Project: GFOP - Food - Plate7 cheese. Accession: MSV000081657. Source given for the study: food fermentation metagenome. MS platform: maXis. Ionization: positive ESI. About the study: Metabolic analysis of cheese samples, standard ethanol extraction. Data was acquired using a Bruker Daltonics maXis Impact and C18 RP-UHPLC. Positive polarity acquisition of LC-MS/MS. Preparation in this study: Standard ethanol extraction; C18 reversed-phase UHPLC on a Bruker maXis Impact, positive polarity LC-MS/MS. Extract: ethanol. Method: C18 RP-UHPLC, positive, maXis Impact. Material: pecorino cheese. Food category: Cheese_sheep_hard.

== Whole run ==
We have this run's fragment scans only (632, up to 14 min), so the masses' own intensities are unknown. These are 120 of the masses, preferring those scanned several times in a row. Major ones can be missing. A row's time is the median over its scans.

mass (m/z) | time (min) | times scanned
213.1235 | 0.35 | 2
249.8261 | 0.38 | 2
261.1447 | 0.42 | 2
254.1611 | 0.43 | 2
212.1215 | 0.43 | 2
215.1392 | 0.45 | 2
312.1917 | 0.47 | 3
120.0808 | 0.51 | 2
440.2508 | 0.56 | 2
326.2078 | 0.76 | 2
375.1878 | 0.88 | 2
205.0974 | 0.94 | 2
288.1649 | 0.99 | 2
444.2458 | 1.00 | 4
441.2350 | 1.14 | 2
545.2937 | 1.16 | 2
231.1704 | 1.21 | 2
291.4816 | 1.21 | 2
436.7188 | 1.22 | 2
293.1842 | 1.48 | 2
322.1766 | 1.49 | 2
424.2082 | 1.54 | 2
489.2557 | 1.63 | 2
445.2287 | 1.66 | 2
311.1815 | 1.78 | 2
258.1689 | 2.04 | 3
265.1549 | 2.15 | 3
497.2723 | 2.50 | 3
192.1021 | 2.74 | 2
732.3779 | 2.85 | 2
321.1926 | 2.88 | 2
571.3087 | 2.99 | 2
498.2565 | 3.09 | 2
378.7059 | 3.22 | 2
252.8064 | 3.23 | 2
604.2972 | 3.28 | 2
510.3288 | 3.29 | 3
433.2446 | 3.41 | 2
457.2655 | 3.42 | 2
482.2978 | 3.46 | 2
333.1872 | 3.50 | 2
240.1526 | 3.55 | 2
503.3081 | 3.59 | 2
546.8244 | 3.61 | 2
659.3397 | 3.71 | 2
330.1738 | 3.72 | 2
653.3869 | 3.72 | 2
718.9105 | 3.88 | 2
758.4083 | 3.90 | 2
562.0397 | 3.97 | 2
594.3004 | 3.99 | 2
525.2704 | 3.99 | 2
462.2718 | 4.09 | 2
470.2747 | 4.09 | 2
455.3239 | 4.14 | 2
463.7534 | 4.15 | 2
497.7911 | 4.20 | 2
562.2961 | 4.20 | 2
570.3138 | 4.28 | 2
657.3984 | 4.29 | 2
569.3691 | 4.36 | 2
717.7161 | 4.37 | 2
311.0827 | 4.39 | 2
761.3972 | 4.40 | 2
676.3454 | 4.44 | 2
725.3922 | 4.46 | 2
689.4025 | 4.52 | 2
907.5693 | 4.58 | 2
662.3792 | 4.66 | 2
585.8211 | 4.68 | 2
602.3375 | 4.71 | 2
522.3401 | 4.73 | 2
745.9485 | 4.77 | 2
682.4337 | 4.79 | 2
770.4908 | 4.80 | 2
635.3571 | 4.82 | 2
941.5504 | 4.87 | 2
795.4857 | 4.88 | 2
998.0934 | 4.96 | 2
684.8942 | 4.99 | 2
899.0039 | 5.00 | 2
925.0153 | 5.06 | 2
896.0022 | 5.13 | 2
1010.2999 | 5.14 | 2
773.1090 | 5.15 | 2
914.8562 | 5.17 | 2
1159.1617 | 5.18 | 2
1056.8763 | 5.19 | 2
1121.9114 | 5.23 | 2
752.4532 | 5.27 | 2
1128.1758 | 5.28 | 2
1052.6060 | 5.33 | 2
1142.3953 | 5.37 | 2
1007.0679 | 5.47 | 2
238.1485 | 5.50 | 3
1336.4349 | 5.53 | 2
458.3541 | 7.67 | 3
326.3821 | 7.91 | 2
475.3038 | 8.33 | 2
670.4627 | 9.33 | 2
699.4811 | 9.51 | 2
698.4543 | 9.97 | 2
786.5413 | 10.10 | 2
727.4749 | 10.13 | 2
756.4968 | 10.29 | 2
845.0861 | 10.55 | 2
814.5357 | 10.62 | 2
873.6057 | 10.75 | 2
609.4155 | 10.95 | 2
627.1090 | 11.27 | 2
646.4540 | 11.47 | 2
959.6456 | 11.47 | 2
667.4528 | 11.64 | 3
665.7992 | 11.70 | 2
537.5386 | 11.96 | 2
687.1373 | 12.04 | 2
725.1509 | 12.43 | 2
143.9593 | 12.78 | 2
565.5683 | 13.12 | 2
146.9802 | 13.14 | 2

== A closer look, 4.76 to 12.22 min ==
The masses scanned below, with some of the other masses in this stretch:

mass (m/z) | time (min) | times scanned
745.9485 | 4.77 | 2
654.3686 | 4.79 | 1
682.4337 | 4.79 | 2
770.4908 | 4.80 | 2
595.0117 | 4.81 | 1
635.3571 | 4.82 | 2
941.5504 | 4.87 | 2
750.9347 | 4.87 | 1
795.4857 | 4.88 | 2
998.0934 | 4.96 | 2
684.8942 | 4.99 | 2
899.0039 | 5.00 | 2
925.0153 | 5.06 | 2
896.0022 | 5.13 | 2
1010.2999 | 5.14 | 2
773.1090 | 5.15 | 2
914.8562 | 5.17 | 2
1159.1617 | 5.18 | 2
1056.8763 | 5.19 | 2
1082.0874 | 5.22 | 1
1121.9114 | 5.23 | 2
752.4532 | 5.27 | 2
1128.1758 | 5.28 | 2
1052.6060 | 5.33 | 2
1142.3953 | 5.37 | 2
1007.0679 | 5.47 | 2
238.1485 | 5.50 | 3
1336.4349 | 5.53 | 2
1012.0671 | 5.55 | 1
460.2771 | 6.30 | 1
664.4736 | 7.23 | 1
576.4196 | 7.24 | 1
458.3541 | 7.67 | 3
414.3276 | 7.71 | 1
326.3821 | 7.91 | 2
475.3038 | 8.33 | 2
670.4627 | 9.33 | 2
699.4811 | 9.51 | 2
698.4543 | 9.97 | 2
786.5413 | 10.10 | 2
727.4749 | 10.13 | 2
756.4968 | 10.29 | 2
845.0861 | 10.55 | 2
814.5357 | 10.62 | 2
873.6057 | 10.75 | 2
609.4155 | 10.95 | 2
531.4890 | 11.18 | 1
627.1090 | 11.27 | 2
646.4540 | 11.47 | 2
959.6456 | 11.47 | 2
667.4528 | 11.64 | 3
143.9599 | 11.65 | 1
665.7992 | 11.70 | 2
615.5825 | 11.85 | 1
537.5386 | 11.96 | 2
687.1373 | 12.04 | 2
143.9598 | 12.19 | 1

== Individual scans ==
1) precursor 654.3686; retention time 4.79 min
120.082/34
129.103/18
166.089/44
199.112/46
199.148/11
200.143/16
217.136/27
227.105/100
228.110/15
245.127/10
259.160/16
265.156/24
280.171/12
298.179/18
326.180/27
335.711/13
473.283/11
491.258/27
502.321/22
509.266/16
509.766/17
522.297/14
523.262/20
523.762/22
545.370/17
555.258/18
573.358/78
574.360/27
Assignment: Low-mass fragments fit 129.103 C6H13N2O+, 120.082 C8H10N+. Possible markers: 120.082 (phenylalanine immonium). No confident formula. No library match.

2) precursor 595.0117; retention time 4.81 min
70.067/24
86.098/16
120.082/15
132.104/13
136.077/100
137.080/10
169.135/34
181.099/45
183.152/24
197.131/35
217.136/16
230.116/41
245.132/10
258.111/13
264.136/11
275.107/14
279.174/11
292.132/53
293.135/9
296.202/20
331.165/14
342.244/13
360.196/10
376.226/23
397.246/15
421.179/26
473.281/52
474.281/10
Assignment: No confident formula. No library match.

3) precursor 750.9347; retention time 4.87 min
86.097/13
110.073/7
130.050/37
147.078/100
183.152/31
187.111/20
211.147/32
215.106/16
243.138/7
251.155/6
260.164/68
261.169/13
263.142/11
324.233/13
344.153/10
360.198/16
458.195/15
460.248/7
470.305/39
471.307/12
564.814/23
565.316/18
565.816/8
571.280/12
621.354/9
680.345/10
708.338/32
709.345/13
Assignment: Low-mass fragments fit 130.050 C5H8NO3+, 86.097 C5H12N+. No confident formula. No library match.

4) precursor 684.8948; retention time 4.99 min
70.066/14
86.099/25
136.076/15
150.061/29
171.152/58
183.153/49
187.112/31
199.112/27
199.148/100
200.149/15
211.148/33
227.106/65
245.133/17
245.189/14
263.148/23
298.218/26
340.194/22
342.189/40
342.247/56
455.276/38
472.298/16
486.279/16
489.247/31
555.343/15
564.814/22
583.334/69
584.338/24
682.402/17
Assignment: Low-mass fragments fit 136.076 C8H10NO+, 70.066 C4H8N+. Possible markers: 136.076 (tyrosine immonium). No confident formula. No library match.

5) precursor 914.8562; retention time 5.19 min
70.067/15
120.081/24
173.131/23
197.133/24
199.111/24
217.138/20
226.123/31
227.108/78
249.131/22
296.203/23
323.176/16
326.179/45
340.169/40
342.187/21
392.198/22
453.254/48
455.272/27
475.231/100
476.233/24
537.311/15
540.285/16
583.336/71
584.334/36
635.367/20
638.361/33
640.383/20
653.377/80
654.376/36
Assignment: Low-mass fragments fit 120.081 C8H10N+. Possible markers: 120.081 (phenylalanine immonium). No confident formula. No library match.

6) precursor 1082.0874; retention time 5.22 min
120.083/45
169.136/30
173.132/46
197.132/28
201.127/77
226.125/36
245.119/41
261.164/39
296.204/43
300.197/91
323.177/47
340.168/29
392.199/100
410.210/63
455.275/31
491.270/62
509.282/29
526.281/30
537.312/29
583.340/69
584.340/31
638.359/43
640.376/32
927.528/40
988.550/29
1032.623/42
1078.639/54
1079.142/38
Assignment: Low-mass fragments fit 173.132 C13H17+. No confident formula. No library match.

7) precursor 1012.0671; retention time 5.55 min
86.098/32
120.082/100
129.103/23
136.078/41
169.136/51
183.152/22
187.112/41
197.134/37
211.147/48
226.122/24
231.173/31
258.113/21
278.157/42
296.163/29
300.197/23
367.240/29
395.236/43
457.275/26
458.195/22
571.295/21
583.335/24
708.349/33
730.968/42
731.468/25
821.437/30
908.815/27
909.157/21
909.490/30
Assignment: Low-mass fragments fit 129.103 C6H13N2O+, 120.082 C8H10N+. Possible markers: 120.082 (phenylalanine immonium). No confident formula. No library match.

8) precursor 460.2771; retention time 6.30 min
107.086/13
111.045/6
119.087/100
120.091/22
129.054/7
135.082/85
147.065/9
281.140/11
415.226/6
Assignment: Low-mass fragments fit 111.045 C6H7O2+, 107.086 C8H11+. No confident formula. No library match.

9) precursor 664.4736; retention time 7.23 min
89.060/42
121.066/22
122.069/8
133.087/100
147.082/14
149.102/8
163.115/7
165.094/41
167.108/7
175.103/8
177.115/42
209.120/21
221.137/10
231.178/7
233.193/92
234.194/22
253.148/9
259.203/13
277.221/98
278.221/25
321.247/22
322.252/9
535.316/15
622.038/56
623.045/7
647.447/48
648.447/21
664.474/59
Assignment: Mass differences fit NH3 to 647.447. Low-mass fragments fit 89.060 C4H9O2+. Possible markers: 89.060 (polyethylene glycol unit). No confident formula. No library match.

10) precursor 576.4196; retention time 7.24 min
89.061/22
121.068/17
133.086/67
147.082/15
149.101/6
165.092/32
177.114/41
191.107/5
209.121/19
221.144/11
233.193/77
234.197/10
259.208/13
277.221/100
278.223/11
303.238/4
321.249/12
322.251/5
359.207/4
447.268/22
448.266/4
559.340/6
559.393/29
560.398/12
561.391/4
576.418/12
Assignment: Mass differences fit NH3 to 559.393. Low-mass fragments fit 165.092 C10H13O2+, 133.086 C6H13O3+. Possible markers: 133.086 (polyethylene glycol unit). No confident formula. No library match.

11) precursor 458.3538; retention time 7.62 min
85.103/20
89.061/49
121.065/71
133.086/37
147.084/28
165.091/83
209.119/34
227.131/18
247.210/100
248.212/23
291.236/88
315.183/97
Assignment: Low-mass fragments fit 133.086 C6H13O3+, 121.065 C8H9O+. Possible markers: 133.086 (polyethylene glycol unit). No confident formula. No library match.

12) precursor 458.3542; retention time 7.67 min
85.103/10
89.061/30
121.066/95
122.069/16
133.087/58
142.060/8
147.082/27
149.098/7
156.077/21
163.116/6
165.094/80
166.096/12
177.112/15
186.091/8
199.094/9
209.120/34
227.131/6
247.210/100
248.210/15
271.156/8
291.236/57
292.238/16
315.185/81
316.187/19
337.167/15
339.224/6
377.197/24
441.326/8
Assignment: Low-mass fragments fit 142.060 C5H8N3O2+, 89.061 C4H9O2+. Possible markers: 89.061 (polyethylene glycol unit). No confident formula. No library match.

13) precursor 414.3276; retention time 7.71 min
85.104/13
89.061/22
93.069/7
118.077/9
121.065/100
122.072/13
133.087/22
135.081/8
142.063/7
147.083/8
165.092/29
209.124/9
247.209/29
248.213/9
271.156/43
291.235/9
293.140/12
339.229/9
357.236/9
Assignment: Low-mass fragments fit 135.081 C9H11O+, 133.087 C6H13O3+, 121.065 C8H9O+, 93.069 C7H9+. Possible markers: 133.087 (polyethylene glycol unit). No confident formula. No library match.

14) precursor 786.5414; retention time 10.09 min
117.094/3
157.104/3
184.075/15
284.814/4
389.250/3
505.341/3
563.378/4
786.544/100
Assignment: Tentative composition C46H77NO7P+. This scan alone may not settle the call.
Peak assignments: 786.544 = C46H77NO7P+ (precursor) | 505.341 = C30H50O4P+ | 184.075 = C12H10NO+

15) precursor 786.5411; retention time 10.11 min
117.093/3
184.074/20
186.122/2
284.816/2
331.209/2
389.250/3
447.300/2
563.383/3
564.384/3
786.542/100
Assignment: Tentative composition C46H77NO7P+. This scan alone may not settle the call.

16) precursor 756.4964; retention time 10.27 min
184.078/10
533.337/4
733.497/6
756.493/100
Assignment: Tentative composition C44H71NO7P+.

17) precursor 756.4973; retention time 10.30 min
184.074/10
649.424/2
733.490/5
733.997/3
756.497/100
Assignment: Likely the lipid LPC 36:10 (C44H70NO7P, [M+H]+). This scan alone may not settle the call.
Peak assignments: 756.497 = C44H71NO7P+ (precursor) | 649.424 = C37H62O7P+ | 184.074 = C5H15NO4P+

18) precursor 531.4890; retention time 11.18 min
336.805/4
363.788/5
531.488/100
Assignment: Tentative composition C32H64N2NaO2+. Another ion of the same compound would help confirm this.

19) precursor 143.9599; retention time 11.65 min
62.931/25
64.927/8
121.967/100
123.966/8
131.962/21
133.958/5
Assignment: Likely inorganic or metal-containing ion.

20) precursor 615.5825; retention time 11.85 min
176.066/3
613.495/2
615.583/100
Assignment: Tentative composition C38H76N2NaO2+. Another ion of the same compound would help confirm this.

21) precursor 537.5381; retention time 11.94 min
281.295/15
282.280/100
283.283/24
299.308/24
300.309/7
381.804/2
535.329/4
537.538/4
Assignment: [M+H]+ of C34H68N2O2; a weak lead is N-[2-(hexadecanoylamino)ethyl]hexadecanamide, CCCCCCCCCCCCCCCC(=O)NCCNC(=O)CCCCCCCCCCCCCCC or something close to it. This scan alone may not settle the call.
Peak assignments: 537.538 = C34H69N2O2+ (precursor) | 282.280 = C18H36NO+ | 281.295 = C18H37N2+

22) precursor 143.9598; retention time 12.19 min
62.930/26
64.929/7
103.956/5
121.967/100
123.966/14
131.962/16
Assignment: Likely inorganic or metal-containing ion.

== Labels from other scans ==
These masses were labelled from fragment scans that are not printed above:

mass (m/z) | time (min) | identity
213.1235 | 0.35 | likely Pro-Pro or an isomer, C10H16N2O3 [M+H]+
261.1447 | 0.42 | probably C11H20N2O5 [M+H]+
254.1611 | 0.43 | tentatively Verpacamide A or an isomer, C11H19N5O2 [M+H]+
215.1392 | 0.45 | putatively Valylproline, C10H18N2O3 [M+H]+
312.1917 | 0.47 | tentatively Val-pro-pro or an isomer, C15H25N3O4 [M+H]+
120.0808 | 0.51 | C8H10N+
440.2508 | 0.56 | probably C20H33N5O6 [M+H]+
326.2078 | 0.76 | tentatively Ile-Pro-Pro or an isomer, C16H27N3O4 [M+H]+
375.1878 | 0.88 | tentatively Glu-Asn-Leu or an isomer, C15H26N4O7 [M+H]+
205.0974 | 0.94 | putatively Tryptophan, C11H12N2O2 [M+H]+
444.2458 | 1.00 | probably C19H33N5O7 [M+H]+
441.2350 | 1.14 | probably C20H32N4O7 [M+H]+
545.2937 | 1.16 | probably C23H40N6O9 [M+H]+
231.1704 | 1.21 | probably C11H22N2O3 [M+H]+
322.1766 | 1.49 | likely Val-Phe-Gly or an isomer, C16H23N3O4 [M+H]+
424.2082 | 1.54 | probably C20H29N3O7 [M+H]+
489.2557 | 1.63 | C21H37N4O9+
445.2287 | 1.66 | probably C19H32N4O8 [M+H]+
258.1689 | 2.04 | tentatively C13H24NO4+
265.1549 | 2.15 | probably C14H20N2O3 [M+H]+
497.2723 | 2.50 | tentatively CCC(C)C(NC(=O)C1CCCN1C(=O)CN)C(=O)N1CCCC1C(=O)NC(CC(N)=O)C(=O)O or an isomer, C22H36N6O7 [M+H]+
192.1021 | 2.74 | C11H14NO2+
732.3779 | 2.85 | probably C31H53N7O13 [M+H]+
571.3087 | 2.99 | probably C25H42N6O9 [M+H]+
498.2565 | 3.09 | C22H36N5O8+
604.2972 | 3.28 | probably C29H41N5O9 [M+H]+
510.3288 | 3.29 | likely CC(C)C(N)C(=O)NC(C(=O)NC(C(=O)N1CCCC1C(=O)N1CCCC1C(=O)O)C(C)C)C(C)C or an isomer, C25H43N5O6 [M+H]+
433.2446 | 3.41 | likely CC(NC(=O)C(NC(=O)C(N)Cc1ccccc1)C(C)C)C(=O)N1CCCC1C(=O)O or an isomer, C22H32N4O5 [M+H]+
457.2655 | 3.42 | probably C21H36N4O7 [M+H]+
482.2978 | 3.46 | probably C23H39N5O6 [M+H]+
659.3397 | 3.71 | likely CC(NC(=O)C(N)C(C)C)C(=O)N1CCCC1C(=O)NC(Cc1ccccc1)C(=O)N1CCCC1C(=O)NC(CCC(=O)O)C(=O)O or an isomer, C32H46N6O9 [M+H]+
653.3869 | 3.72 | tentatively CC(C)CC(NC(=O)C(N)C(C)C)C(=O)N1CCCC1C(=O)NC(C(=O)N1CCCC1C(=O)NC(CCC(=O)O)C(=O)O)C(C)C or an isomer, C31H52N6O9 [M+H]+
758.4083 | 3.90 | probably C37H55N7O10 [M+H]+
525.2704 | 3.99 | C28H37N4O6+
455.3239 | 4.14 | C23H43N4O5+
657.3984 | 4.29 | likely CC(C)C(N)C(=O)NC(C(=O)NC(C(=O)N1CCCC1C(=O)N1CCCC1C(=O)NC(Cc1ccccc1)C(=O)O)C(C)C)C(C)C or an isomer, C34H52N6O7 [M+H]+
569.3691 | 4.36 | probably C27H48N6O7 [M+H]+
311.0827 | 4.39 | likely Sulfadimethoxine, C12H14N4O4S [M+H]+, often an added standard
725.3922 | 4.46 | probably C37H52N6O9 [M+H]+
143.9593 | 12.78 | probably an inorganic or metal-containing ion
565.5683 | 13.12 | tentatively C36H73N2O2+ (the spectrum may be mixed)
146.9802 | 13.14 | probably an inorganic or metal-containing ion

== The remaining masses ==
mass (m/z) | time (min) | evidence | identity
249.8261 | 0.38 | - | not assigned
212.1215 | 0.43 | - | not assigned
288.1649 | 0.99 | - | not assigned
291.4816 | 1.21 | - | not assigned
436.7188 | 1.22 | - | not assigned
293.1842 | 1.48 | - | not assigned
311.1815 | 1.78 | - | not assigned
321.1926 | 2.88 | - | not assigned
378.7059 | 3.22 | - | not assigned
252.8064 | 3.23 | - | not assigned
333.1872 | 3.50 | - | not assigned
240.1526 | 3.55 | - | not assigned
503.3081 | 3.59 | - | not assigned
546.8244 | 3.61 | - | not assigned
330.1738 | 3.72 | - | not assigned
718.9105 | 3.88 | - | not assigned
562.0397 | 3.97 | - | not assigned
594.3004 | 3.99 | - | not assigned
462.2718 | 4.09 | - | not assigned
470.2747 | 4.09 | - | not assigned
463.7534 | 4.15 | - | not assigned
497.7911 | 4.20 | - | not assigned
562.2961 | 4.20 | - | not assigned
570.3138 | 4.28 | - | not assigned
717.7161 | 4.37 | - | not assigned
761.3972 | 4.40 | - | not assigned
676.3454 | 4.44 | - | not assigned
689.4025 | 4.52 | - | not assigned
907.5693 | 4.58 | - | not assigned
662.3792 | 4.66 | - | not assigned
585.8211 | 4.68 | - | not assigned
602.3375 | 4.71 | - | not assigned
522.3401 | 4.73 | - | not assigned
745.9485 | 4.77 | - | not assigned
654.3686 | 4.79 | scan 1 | not assigned
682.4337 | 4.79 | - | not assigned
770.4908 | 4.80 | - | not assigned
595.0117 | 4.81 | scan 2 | not assigned
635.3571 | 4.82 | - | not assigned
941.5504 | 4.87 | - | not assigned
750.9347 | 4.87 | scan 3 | not assigned
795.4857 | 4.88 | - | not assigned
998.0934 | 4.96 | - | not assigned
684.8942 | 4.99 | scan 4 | not assigned
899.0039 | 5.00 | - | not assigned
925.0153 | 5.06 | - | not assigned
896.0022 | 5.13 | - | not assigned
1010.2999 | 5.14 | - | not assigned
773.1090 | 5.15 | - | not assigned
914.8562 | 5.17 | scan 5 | not assigned
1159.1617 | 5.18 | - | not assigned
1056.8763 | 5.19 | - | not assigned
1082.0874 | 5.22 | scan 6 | not assigned
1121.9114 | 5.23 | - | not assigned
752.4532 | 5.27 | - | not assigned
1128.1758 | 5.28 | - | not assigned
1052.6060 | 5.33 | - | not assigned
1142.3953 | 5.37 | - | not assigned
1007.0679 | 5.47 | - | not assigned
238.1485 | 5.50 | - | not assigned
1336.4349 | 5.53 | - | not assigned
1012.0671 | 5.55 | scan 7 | not assigned
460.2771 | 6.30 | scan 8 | not assigned
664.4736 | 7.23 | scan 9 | not assigned
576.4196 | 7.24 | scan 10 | not assigned
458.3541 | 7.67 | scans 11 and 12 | not assigned
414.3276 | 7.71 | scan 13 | not assigned
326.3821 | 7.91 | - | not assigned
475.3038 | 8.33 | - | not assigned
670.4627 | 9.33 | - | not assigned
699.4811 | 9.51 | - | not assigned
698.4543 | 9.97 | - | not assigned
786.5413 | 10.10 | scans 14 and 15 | tentatively C46H77NO7P+
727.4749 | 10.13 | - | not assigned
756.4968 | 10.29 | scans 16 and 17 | likely LPC 36:10, C44H70NO7P [M+H]+
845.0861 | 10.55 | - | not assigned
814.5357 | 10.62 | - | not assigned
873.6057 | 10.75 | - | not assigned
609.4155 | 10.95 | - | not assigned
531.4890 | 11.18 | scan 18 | tentatively C32H64N2NaO2+
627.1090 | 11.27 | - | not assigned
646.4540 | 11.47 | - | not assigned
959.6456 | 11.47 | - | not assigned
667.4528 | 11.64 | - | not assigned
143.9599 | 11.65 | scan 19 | probably an inorganic or metal-containing ion
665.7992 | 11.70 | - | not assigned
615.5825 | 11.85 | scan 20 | tentatively C38H76N2NaO2+
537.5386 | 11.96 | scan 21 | tentatively N-[2-(hexadecanoylamino)ethyl]hexadecanamide or an isomer, C34H68N2O2 [M+H]+, usually a lab contaminant
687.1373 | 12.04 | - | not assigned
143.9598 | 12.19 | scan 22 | probably an inorganic or metal-containing ion
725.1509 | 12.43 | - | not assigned